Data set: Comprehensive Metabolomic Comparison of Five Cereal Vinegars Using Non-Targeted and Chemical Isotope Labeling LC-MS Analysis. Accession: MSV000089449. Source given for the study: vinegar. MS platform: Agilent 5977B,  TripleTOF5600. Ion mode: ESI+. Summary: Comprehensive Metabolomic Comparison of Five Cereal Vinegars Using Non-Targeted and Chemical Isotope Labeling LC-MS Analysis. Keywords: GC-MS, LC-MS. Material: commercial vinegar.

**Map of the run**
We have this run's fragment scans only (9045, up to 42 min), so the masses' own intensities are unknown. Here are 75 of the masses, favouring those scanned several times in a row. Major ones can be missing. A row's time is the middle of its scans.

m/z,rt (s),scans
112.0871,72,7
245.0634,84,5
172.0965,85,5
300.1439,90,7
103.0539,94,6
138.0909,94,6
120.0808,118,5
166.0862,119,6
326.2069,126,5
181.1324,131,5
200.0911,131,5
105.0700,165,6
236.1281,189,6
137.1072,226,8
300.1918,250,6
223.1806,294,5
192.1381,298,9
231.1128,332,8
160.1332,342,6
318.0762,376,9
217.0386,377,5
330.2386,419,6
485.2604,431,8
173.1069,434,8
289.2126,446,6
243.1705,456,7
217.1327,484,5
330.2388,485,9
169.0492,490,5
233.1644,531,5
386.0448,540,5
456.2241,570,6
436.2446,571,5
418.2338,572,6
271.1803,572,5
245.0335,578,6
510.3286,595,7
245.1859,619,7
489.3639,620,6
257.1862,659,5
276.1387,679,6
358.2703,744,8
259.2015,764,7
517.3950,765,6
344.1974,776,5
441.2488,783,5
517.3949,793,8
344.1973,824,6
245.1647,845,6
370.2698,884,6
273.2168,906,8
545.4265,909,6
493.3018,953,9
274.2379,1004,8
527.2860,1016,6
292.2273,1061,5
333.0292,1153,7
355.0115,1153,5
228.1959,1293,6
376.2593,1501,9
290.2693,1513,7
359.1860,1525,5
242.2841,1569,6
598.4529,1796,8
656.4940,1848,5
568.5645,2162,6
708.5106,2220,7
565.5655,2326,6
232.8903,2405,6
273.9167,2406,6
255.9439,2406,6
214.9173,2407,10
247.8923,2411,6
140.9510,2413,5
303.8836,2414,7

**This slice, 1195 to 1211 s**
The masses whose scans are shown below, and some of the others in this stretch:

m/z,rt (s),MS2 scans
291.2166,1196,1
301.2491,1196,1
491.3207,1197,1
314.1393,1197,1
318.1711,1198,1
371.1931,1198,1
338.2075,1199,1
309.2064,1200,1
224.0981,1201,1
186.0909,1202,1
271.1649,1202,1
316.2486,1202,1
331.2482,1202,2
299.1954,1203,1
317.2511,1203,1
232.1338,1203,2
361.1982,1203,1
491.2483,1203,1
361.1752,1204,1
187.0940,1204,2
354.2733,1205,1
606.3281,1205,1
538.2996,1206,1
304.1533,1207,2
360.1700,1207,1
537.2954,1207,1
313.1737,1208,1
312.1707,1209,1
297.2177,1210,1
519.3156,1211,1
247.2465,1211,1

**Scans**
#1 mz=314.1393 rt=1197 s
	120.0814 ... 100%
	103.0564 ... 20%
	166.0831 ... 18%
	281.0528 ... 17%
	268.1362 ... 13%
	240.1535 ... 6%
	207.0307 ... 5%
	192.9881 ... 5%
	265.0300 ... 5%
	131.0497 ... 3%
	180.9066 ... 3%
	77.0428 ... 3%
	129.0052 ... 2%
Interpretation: Precursor loses CH2O2 to 268.1362. Small ions: 120.0814 C8H10N+. Commonly read as 120.0814 (phenylalanine immonium), though other structures fit. Formula: undetermined. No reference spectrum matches.

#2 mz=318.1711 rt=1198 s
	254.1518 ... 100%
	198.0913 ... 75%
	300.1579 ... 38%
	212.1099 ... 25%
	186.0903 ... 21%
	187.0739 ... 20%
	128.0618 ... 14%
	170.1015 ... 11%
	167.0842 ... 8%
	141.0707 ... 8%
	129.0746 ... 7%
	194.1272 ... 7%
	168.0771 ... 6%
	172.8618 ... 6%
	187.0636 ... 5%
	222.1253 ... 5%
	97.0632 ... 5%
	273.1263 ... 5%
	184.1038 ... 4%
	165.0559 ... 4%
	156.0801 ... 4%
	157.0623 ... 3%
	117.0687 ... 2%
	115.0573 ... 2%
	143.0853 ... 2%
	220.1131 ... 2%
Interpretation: Tentative composition C18H24NO4+. Estimated probability 0.61.
Peak formulas, by exact mass:
- 128.0618 = C10H8+•
- 141.0707 = C11H9+ loss of C7H15NO4
- 186.0903 = C12H12NO+ loss of C6H12O3
- 198.0913 = C13H12NO+ loss of C5H12O3
- 254.1518 = C14H22O4+•
- 300.1579 = C18H22NO3+ loss of H2O

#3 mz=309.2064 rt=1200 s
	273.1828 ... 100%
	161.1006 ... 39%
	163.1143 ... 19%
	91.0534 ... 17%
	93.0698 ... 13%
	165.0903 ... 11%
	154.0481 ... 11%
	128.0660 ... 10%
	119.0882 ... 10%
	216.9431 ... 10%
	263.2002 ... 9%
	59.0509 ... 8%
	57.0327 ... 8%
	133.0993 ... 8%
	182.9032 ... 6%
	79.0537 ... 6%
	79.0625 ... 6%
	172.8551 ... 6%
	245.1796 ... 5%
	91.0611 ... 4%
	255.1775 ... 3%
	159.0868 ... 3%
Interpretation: C18H29O4+; most likely C18H28O4 as [M+H]+. No structure assigned.

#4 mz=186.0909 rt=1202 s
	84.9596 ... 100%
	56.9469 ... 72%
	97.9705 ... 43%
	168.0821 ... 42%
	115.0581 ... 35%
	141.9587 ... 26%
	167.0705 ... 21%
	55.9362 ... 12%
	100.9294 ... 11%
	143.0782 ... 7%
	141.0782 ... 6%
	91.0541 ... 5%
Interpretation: Tentative composition C12H12NO+. The call may need more than this one scan. Some main peaks are unassigned, so the spectrum may be mixed.

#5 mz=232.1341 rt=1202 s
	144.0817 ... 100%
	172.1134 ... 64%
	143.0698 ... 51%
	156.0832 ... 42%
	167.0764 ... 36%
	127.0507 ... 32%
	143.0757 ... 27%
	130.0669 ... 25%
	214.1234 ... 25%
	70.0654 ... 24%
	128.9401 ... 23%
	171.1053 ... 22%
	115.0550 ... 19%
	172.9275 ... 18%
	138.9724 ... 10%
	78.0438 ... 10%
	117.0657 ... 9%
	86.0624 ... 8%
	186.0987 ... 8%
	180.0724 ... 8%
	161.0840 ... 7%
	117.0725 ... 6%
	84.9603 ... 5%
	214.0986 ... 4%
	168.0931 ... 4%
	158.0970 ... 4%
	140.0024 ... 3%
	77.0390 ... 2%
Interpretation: C14H18NO2+; most likely C14H17NO2 as [M+H]+. No structure assigned.

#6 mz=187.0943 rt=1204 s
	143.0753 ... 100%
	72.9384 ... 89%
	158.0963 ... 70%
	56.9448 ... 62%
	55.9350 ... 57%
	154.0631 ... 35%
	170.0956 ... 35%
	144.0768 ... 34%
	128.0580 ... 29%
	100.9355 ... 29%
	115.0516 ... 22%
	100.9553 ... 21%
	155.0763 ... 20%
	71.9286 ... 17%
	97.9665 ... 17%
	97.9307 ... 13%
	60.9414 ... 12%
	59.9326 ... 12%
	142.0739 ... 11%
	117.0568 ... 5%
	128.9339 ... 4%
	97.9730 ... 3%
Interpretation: Precursor loses CH3NO to 142.0739. Formula: undetermined. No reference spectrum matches.

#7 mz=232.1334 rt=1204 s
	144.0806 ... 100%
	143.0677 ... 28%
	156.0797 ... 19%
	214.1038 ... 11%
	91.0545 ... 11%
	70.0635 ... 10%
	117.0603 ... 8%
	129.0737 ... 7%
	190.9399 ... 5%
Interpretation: C14H18NO2+; most likely C14H17NO2 as [M+H]+. No structure assigned. Estimated probability 0.81.
Peak formulas, by exact mass:
- 91.0545 = C7H7+ loss of C7H11NO2
- 144.0806 = C10H10N+ loss of C4H8O2

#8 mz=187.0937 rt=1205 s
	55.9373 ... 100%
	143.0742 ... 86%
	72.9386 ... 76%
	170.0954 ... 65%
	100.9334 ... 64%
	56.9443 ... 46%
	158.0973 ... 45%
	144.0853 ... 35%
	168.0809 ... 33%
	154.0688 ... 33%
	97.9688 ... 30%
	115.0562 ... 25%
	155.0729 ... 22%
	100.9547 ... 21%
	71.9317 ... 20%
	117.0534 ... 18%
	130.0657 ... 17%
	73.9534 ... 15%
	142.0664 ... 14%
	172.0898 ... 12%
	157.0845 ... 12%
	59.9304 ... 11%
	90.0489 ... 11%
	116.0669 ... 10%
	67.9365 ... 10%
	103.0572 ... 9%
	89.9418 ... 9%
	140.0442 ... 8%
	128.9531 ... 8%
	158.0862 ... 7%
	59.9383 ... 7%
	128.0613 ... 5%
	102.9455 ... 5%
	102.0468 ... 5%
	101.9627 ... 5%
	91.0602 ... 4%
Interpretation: Precursor loses CH2O to 157.0845. Formula: undetermined. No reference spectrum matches.

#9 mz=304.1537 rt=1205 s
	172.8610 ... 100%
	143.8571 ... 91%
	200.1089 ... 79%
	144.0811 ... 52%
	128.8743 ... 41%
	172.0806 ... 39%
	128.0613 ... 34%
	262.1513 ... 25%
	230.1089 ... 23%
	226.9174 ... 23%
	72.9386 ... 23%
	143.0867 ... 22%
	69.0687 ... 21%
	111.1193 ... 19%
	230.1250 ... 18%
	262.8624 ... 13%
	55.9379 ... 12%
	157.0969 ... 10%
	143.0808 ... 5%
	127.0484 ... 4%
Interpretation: Tentative composition C17H22NO4+. Some main peaks are unassigned, so the spectrum may be mixed.

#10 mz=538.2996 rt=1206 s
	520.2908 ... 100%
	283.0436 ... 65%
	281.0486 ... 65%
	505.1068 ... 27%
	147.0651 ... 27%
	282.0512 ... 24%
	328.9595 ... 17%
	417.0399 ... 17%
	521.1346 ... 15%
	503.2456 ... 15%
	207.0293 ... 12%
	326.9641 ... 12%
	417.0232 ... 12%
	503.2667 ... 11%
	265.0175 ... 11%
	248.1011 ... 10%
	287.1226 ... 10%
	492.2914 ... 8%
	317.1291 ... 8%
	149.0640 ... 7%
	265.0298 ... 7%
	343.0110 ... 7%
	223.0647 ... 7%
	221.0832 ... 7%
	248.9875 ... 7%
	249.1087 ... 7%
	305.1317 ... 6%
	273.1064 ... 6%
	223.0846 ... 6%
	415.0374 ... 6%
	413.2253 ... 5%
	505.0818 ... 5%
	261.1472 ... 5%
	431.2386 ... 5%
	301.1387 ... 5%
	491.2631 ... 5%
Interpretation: Precursor loses H2O to 520.2908, H2O + NH3 to 503.2667. Formula: undetermined. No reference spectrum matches.

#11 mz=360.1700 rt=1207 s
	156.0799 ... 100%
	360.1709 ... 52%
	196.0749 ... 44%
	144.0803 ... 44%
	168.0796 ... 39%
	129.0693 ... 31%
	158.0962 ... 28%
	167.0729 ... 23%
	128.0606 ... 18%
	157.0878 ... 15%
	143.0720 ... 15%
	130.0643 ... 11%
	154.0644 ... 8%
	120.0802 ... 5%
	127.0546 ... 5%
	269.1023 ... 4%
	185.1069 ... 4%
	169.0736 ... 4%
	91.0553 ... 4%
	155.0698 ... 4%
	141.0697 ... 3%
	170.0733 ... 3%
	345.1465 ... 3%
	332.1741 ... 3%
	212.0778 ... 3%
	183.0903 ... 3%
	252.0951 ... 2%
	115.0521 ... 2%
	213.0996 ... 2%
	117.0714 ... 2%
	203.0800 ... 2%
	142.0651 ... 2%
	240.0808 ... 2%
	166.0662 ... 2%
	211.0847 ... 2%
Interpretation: C22H22N3O2+; most likely C22H21N3O2 as [M+H]+. No structure assigned. Estimated probability 0.97.
Candidates for C22H21N3O2 [M+H]+, with the chance of each:
- Cc1ccc(N2CC(=O)N3C(Cc4c([nH]c5ccccc45)C3C)C2=O)cc1 (0.10)
- other (0.90)
Peak formulas, by exact mass:
- 91.0553 = C7H7+
- 120.0802 = C8H10N+
- 127.0546 = C10H7+
- 129.0693 = C10H9+
- 130.0643 = C9H8N+
- 144.0803 = C10H10N+
- 154.0644 = C11H8N+
- 157.0878 = C11H11N+•
- 158.0962 = C11H12N+
- 167.0729 = C12H9N+•
- 185.1069 = C12H13N2+ loss of C10H9NO2
- 196.0749 = C13H10NO+ loss of C9H12N2O
- 360.1709 = precursor

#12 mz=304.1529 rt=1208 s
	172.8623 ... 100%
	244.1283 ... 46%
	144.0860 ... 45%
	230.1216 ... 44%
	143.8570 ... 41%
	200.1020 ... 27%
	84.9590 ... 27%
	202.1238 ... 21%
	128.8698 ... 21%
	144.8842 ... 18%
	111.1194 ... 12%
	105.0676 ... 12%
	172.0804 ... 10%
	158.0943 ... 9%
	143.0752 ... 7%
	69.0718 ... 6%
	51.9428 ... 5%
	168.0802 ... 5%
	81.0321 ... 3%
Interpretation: Tentative composition C17H22NO4+. This scan alone may not settle the call. Some main peaks are unassigned, so the spectrum may be mixed.

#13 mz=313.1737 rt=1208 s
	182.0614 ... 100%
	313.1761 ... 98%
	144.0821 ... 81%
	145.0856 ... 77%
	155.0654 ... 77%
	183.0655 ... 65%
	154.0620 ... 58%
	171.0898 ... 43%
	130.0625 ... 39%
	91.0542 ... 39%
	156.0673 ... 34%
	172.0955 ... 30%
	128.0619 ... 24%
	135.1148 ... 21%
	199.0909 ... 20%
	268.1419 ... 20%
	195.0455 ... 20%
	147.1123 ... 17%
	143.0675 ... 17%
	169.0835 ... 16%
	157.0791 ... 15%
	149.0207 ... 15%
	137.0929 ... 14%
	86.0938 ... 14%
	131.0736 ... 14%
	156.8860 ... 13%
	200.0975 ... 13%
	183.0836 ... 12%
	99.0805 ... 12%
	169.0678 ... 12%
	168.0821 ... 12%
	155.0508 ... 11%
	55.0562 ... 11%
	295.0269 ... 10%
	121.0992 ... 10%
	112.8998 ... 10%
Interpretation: Ion formula C18H22N3O2+; adduct and structure open. What was isolated is the M+1 isotope of that ion.

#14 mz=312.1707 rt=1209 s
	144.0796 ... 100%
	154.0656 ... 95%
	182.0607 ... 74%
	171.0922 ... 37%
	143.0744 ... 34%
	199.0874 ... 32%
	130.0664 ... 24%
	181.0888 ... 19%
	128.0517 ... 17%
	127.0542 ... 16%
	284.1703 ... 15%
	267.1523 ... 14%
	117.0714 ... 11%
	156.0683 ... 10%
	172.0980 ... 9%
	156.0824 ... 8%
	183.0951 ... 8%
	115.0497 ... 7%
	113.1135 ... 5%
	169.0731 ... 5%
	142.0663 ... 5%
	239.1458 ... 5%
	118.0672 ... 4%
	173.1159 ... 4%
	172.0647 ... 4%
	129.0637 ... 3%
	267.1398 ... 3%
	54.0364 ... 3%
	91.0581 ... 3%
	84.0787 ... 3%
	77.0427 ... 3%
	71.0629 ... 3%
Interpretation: Small ions: 130.0664 C9H8N+, 127.0542 C10H7+, 115.0497 C4H7N2O2+. Commonly read as 130.0664 (indole methylene), though other structures fit. Formula: undetermined. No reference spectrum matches.

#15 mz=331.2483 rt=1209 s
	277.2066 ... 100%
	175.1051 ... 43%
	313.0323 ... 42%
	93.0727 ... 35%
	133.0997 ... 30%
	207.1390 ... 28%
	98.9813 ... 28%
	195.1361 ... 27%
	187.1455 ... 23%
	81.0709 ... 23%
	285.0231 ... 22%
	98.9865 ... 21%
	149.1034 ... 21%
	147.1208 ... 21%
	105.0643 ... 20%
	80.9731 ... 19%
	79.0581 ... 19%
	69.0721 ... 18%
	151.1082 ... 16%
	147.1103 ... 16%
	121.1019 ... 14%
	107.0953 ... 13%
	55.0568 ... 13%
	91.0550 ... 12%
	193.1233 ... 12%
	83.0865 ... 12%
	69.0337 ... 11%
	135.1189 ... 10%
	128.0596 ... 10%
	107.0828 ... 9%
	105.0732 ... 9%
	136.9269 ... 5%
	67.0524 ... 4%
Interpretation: Tentative composition C18H35O5+. This scan alone may not settle the call. Some main peaks are unassigned, so the spectrum may be mixed.

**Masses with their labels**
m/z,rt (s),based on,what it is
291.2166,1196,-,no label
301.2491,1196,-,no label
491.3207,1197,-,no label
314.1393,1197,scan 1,no label
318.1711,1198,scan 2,tentatively C18H24NO4+
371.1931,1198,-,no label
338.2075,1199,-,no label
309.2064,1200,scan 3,probably C18H28O4 [M+H]+
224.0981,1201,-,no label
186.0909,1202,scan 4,tentatively C12H12NO+ (the spectrum may be mixed)
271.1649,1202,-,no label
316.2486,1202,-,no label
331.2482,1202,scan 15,tentatively C18H35O5+ (the spectrum may be mixed)
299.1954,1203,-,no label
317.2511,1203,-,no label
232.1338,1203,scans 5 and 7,probably C14H17NO2 [M+H]+
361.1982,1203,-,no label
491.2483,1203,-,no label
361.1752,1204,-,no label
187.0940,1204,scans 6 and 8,no label
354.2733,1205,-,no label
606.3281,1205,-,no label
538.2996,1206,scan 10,no label
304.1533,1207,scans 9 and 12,tentatively C17H22NO4+ (the spectrum may be mixed)
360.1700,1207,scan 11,probably C22H21N3O2 [M+H]+
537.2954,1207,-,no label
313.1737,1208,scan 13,perhaps an isotope peak of C18H22N3O2+
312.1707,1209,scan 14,no label
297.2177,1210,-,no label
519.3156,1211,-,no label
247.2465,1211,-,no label